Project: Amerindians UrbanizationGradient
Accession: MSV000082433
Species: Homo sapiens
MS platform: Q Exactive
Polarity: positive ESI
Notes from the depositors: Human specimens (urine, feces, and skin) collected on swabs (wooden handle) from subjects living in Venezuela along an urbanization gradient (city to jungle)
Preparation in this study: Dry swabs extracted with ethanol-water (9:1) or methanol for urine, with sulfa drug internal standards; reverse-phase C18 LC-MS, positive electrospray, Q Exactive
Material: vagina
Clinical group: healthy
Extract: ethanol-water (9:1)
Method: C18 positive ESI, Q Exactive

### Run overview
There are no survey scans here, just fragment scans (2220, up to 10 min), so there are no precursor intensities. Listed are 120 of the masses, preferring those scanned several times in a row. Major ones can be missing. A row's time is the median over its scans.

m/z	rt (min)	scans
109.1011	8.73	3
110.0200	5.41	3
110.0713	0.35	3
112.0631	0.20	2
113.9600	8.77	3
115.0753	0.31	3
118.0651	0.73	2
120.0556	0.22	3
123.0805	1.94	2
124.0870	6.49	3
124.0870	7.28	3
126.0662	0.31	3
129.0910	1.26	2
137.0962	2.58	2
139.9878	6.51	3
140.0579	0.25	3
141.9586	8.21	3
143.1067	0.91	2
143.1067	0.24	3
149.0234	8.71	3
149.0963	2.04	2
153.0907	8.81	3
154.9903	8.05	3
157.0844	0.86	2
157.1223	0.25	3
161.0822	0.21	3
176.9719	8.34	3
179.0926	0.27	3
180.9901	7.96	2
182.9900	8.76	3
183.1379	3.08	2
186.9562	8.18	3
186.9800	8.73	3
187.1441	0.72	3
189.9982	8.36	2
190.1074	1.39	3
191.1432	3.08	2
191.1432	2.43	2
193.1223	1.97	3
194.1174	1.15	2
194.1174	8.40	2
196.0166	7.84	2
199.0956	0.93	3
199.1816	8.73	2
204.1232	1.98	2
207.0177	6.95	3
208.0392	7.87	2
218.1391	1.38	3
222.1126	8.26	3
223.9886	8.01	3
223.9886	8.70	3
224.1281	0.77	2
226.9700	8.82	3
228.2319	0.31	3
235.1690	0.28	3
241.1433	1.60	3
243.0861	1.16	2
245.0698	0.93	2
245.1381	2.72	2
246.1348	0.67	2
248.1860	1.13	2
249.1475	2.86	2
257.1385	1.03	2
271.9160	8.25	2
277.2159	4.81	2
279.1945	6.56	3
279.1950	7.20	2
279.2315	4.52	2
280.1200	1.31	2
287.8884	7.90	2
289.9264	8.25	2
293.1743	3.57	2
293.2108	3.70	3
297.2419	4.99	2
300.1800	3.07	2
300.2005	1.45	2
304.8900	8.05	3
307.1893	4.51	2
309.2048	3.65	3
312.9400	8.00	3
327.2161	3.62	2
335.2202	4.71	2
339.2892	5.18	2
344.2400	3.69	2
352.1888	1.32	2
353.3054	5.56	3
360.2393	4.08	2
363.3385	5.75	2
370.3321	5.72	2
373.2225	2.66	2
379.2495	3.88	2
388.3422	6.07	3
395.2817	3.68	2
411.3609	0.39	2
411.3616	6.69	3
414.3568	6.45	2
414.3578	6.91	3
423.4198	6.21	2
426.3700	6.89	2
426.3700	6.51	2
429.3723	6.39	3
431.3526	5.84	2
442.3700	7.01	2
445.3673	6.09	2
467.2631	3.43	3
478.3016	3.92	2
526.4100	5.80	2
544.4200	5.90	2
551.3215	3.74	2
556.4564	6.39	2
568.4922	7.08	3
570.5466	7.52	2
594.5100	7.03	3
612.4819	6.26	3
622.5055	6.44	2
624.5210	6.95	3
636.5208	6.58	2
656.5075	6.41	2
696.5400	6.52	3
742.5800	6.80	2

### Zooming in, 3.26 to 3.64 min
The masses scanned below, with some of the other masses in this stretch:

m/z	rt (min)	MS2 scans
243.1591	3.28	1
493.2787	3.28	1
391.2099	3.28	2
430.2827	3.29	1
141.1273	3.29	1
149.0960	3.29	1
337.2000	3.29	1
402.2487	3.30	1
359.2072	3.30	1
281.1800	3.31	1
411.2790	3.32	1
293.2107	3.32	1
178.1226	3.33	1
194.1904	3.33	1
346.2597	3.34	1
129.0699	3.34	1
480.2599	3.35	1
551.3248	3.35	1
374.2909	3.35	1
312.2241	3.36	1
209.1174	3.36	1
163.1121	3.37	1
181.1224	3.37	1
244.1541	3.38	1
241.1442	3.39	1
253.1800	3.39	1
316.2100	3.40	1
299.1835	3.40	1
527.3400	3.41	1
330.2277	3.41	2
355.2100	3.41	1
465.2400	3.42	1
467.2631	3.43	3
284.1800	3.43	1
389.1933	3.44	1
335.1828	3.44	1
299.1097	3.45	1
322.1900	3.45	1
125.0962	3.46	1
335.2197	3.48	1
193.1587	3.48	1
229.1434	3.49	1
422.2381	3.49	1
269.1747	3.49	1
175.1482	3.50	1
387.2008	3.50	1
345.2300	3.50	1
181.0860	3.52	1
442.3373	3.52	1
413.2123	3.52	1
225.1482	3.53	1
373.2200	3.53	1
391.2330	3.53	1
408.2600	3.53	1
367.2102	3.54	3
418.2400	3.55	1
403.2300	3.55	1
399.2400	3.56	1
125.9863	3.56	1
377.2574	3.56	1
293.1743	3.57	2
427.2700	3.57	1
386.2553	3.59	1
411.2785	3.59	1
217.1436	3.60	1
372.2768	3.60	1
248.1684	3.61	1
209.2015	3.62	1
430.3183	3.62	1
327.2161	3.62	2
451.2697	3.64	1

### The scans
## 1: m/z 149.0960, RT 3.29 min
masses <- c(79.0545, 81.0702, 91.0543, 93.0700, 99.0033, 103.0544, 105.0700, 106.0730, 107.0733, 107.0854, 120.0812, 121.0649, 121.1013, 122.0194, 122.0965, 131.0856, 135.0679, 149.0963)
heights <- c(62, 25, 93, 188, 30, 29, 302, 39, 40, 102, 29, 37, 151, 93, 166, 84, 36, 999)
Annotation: The ion is C10H13O+. Estimated probability 1.00.

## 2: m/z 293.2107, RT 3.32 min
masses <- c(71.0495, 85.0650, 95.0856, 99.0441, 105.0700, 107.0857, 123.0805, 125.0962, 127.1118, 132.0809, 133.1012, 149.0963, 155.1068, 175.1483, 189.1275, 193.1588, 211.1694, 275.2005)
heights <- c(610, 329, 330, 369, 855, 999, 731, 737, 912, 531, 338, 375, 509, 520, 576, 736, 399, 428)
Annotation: The ion is C18H29O3+. Estimated probability 0.99.

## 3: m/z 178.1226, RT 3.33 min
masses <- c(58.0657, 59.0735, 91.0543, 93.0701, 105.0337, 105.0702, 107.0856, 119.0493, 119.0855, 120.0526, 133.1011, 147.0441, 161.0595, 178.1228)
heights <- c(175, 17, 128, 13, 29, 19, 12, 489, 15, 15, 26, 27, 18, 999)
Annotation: The ion is C11H16NO+. Estimated probability 1.00.
Chance of each structure for C11H16NO [M]+:
(3-formylphenyl)methyl-trimethylazanium, C[N+](C)(C)Cc1cccc(C=O)c1: 0.30
(2-formylphenyl)methyl-trimethylazanium, C[N+](C)(C)Cc1ccccc1C=O: 0.27
trimethyl(phenacyl)azanium, C[N+](C)(C)CC(=O)c1ccccc1: 0.16
(4-formylphenyl)methyl-trimethylazanium, C[N+](C)(C)Cc1ccc(C=O)cc1: 0.04
other: 0.23

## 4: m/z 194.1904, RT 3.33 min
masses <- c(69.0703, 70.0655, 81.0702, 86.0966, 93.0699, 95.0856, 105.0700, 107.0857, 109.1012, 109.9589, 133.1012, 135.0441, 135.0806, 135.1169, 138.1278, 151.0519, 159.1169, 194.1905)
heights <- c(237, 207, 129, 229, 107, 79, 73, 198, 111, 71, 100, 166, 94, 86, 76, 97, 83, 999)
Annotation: The ion is C13H24N+. Estimated probability 0.98.

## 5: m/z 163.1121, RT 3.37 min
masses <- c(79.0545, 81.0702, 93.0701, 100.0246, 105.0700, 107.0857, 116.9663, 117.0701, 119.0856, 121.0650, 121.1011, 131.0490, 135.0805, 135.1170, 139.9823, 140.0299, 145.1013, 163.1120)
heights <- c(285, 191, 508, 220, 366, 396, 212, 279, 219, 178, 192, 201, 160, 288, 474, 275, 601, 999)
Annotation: The ion is C11H15O+. Estimated probability 1.00.

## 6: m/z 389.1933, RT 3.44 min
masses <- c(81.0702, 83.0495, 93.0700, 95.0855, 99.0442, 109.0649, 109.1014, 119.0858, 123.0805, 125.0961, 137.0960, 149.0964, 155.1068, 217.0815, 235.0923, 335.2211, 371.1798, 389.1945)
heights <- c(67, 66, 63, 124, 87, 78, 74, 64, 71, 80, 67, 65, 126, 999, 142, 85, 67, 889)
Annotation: Ion formula probably C20H30NaO6+. This ion alone may not settle the call.

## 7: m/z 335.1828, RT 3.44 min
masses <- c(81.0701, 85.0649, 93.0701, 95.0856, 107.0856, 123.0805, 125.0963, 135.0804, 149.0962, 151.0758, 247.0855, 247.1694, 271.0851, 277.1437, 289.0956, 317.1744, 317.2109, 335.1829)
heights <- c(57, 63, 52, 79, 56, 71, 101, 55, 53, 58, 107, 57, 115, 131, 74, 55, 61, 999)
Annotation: Likely formula C17H28O5 ([M+Na]+, ion C17H28NaO5+). This ion alone may not settle the call. Estimated probability 0.85.

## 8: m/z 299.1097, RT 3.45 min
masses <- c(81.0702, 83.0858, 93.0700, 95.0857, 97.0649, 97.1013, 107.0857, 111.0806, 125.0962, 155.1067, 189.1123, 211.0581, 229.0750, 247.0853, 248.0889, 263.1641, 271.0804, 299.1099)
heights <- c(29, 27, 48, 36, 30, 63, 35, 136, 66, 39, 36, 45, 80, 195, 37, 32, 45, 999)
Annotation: Ion formula probably C12H20NaO7+. Estimated probability 0.90.

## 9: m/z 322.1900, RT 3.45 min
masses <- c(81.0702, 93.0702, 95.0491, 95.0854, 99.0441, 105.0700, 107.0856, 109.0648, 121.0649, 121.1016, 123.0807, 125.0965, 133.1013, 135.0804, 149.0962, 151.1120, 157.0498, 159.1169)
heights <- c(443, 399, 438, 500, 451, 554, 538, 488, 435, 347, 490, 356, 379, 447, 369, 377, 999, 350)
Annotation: Low-mass fragments fit 109.0648 C7H9O+, 107.0856 C8H11+, 105.0700 C8H9+, 99.0441 C5H7O2+, 95.0854 C7H11+.

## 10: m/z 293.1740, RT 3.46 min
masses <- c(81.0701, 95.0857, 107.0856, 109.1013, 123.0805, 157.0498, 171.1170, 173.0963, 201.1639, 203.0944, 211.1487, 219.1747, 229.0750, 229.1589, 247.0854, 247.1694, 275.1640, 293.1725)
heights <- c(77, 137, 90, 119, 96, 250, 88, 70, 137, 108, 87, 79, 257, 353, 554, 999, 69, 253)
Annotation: Neutral losses: CH2O2 to 247.1694, CH2O2 + H2O to 229.1589. Ion formula probably C17H25O4+. A better scan would help confirm this. Estimated probability 0.73.

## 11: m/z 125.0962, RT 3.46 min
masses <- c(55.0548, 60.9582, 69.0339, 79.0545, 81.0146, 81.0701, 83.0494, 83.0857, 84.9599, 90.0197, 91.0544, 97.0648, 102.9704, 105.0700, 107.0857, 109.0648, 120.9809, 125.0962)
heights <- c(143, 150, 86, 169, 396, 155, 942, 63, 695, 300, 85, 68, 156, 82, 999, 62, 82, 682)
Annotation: Neutral losses: H2O to 107.0857, C3H6 to 83.0494, C2H6O to 79.0545. Likely formula C8H12O ([M+H]+, ion C8H13O+). Estimated probability 0.80.
Chance of each structure for C8H12O [M+H]+:
3,6-dimethylcyclohex-3-en-1-one, CC1=CCC(C)C(=O)C1: 0.08
4,5-dimethylcyclohex-3-en-1-one, CC1=CCC(=O)CC1C: 0.05
3-Isopropyl-2-cyclopenten-1-one, CC(C)C1=CC(=O)CC1: 0.04
other: 0.83

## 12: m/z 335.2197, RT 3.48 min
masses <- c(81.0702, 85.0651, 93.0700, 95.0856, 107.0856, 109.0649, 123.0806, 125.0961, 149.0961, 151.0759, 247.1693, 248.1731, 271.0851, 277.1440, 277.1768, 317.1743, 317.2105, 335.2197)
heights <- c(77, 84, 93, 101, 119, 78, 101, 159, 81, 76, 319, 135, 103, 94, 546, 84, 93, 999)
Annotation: Neutral losses: H2O to 317.2105. Ion formula probably C18H32NaO4+. Estimated probability 0.74.

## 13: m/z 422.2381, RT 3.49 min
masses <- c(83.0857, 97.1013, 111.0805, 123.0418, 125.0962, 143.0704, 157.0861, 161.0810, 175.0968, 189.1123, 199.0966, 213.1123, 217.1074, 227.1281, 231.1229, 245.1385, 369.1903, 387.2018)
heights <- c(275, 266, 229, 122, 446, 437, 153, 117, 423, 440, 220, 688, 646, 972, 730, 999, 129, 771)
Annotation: Neutral losses: H2O + NH3 to 387.2018. Ion formula probably C19H36NO9+.

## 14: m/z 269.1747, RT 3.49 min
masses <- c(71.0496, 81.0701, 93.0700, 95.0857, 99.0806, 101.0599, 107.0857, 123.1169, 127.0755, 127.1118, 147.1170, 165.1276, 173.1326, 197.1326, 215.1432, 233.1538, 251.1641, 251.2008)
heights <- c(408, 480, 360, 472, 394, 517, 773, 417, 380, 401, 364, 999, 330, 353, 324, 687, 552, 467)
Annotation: The ion is C15H25O4+. Estimated probability 1.00.

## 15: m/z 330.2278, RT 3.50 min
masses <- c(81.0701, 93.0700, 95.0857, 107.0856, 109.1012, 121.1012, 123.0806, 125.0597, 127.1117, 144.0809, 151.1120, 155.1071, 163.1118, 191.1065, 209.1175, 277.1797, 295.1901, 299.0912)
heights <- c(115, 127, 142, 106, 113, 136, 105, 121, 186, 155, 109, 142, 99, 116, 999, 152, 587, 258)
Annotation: Appears at about the same time as scan 7, and the two masses fit one molecule, C17H28O5, as [M+Na]+ there and [M+NH4]+ here. The ion is then C17H32NO5+.

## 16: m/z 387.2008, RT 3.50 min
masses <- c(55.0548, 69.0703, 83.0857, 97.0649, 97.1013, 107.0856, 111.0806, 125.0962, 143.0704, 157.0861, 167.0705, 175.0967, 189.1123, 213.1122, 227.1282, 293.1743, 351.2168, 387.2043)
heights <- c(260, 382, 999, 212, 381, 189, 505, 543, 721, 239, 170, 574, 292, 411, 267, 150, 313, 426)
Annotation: Likely formula C19H30O8 ([M+H]+, ion C19H31O8+). Estimated probability 0.77.

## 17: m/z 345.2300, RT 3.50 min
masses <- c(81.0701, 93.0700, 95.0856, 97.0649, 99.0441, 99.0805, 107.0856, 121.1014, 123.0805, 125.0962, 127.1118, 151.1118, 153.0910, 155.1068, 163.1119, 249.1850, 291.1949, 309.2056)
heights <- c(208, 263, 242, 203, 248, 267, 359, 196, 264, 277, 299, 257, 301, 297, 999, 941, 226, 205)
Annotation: Low-mass fragments fit 155.1068 C9H15O2+, 127.1118 C8H15O+, 107.0856 C8H11+, 99.0805 C6H11O+, 93.0700 C7H9+.

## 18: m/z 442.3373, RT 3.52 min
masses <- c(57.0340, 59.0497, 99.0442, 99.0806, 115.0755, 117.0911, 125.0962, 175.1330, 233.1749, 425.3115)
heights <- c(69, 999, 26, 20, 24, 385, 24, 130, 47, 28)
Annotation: [M+NH4]+ of C21H44O8, probably PPG (7), CC(O)COC(C)COC(C)COC(C)COC(C)COC(C)COC(C)CO. Estimated probability 0.71.
Chance of each structure for C21H44O8 [M+NH4]+:
PPG (7), CC(O)COC(C)COC(C)COC(C)COC(C)COC(C)COC(C)CO: 0.71
CC(O)COCC(C)OCC(C)OCC(C)OCC(C)OCC(C)OCC(C)O: 0.05
other: 0.24

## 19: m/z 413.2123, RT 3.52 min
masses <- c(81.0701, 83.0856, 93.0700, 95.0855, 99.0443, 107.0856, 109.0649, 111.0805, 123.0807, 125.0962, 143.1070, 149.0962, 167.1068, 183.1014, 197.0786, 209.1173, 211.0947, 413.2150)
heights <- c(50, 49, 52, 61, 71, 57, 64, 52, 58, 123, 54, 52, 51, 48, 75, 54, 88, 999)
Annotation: Ion formula probably C19H34NaO8+. This ion alone may not settle the call. Estimated probability 0.67.

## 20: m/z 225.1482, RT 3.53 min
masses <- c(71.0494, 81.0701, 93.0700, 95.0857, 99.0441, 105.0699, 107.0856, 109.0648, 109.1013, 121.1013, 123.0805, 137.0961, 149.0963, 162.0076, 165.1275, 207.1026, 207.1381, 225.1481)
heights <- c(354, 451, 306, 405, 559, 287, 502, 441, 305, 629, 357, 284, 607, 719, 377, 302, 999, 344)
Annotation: Neutral losses: H2O to 207.1381, C2H4O2 to 165.1275. Likely formula C13H20O3 ([M+H]+, ion C13H21O3+). Estimated probability 0.75.

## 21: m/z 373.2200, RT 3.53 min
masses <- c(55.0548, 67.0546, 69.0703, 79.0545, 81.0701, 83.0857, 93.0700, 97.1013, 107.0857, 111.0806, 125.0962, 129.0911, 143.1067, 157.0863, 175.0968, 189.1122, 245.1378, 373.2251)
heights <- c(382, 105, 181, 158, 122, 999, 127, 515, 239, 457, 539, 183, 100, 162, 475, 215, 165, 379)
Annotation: Ion formula probably C19H33O7+. Estimated probability 0.88.

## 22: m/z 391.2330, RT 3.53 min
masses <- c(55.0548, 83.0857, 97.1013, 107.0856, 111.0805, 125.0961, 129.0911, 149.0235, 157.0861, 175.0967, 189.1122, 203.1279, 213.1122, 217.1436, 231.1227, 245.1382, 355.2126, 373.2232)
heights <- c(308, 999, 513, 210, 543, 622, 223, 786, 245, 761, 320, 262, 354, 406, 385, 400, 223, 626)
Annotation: Neutral losses: H2O to 373.2232, 2 H2O to 355.2126. Ion formula probably C19H35O8+.

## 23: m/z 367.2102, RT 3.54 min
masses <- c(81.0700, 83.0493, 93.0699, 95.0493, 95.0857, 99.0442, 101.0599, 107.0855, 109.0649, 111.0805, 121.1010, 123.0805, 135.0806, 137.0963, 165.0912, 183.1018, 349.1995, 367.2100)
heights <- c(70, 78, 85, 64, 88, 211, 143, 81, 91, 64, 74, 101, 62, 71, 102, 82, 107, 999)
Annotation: Neutral losses: H2O to 349.1995. Likely formula C20H30O6 ([M+H]+, ion C20H31O6+). A better scan would help confirm this. Estimated probability 0.75.

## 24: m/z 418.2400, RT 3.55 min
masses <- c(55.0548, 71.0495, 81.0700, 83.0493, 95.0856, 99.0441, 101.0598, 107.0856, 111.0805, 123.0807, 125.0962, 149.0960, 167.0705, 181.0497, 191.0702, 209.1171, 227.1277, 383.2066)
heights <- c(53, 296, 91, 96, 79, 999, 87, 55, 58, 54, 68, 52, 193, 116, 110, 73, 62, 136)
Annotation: Low-mass fragments fit 101.0598 C5H9O2+, 99.0441 C5H7O2+, 83.0493 C5H7O+, 81.0700 C6H9+, 71.0495 C4H7O+.

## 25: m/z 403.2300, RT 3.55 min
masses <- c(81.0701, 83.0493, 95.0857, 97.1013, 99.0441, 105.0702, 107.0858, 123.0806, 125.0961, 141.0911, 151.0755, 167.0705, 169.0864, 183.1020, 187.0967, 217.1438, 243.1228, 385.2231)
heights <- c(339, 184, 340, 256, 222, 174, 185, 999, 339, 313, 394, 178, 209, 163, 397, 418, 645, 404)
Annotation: Low-mass fragments fit 141.0911 C8H13O2+, 99.0441 C5H7O2+, 97.1013 C7H13+, 95.0857 C7H11+, 81.0701 C6H9+.

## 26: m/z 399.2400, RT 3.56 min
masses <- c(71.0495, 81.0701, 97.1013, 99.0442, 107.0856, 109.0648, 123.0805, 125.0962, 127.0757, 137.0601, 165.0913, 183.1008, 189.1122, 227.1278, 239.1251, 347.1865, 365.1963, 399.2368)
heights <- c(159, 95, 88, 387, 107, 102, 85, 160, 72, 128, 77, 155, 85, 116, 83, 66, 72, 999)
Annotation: Ion formula probably C21H35O7+. A better scan would help confirm this. Estimated probability 0.66.

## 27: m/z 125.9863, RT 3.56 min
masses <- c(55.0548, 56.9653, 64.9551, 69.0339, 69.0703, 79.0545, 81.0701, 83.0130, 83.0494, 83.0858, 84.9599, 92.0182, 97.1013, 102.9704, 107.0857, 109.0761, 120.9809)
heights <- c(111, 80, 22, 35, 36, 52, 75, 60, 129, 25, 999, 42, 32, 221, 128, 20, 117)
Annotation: Unassigned.

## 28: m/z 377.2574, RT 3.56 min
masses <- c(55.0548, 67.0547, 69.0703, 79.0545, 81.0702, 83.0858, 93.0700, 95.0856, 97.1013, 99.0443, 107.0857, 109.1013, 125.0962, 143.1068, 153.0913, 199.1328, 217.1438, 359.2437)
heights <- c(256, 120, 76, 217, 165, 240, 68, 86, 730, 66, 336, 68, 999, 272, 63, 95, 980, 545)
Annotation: Low-mass fragments fit 143.1068 C8H15O2+, 107.0857 C8H11+, 97.1013 C7H13+, 83.0858 C6H11+, 55.0548 C4H7+.

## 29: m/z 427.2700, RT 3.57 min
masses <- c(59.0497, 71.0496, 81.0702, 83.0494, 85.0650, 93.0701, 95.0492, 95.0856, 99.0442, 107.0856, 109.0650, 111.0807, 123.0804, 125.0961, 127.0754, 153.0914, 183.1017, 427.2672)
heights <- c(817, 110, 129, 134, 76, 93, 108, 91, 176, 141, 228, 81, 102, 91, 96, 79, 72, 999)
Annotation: Low-mass fragments fit 109.0650 C7H9O+, 107.0856 C8H11+, 99.0442 C5H7O2+, 83.0494 C5H7O+, 59.0497 C3H7O+. Tentative formulas, best first: C23H39O7+ 0.72; C24H35N4O3+ 0.23. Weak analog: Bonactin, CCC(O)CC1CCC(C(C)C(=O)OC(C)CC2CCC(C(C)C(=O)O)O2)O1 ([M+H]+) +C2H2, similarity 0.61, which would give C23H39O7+.

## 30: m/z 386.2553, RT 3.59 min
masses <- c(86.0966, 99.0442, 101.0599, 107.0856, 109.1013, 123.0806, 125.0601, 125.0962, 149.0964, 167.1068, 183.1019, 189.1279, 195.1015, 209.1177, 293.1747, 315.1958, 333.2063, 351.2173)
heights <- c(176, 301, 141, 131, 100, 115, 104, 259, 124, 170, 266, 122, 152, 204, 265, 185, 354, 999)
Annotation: Neutral losses: H2O + NH3 to 351.2173. Ion formula probably C20H36NO6+. Estimated probability 0.85.

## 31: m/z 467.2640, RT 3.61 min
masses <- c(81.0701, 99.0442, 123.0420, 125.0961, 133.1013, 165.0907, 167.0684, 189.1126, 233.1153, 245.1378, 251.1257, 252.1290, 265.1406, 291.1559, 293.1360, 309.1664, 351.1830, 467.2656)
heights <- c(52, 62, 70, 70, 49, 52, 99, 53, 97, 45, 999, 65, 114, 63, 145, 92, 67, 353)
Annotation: Low-mass fragments fit 99.0442 C5H7O2+, 81.0701 C6H9+.

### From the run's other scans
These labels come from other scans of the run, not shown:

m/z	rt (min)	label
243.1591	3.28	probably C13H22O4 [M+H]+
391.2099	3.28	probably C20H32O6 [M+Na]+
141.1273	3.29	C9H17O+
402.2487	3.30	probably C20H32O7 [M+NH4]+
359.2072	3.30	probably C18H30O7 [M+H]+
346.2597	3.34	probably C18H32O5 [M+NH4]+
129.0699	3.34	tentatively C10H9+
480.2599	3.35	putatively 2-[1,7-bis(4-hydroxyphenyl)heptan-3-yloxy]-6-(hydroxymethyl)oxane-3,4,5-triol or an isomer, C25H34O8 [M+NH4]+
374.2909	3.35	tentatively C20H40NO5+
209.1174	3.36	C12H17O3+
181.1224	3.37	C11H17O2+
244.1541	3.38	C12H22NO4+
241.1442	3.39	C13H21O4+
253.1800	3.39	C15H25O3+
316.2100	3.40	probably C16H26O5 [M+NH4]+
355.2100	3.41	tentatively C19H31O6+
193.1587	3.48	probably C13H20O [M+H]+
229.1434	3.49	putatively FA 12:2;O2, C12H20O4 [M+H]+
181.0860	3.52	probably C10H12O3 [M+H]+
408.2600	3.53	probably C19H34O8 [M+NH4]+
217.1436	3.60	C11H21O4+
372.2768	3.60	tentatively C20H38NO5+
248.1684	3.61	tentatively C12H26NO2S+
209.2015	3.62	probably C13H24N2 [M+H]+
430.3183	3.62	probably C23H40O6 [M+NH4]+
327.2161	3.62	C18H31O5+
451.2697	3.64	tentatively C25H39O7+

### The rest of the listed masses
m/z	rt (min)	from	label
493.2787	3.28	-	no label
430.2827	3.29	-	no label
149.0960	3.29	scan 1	C10H13O+
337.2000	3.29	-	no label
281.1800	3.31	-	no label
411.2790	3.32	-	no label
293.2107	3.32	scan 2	C18H29O3+
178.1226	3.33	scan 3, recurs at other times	C11H16NO+ (perhaps background, or a peak's tail)
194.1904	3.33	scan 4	C13H24N+
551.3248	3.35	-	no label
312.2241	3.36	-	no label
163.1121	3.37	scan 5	C11H15O+
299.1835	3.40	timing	probably [M+H]+ of the molecule that gives 316.2100 (C16H26O5)
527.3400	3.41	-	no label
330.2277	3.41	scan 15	probably C17H28O5 [M+NH4]+
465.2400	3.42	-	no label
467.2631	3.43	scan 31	no label
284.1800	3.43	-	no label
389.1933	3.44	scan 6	tentatively C20H30NaO6+
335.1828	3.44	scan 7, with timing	probably [M+Na]+ of the molecule that gives 330.2277 (C17H28O5)
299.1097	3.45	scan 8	tentatively C12H20NaO7+
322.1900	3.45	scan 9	no label
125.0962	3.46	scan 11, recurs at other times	probably C8H12O [M+H]+ (perhaps background, or a peak's tail)
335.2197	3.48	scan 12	tentatively C18H32NaO4+
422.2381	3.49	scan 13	tentatively C19H36NO9+
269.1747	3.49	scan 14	C15H25O4+
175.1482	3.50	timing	probably [M+H-H2O]+ of the molecule that gives 193.1587 (C13H20O)
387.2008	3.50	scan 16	probably C19H30O8 [M+H]+
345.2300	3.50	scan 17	no label
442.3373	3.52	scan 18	likely PPG (7), C21H44O8 [M+NH4]+, usually a lab contaminant
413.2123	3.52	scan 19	tentatively C19H34NaO8+
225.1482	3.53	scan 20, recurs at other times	probably C13H20O3 [M+H]+ (perhaps background, or a peak's tail)
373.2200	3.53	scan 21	tentatively C19H33O7+
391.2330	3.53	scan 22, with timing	probably [M+H]+ of the molecule that gives 408.2600 (C19H34O8)
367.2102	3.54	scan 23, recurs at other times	probably C20H30O6 [M+H]+ (perhaps background, or a peak's tail)
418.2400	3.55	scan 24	no label
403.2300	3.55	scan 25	no label
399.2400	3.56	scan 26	tentatively C21H35O7+
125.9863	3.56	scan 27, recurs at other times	no label (perhaps background, or a peak's tail)
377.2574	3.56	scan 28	no label
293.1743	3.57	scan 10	tentatively C17H25O4+
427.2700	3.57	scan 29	no label
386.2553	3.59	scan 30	tentatively C20H36NO6+
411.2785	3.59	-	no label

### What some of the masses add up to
- At 3.40 min, 2 masses probably come from one molecule, C16H26O5: 316.2100 [M+NH4]+ and 299.1835 [M+H]+.
- At 3.41 min, 2 masses probably come from one molecule, C17H28O5: 330.2277 [M+NH4]+ and 335.1828 [M+Na]+.
- At 3.48 min, 2 masses probably come from one molecule, C13H20O: 193.1587 [M+H]+ and 175.1482 [M+H-H2O]+.
- At 3.53 min, 2 masses probably come from one molecule, C19H34O8: 408.2600 [M+NH4]+ and 391.2330 [M+H]+.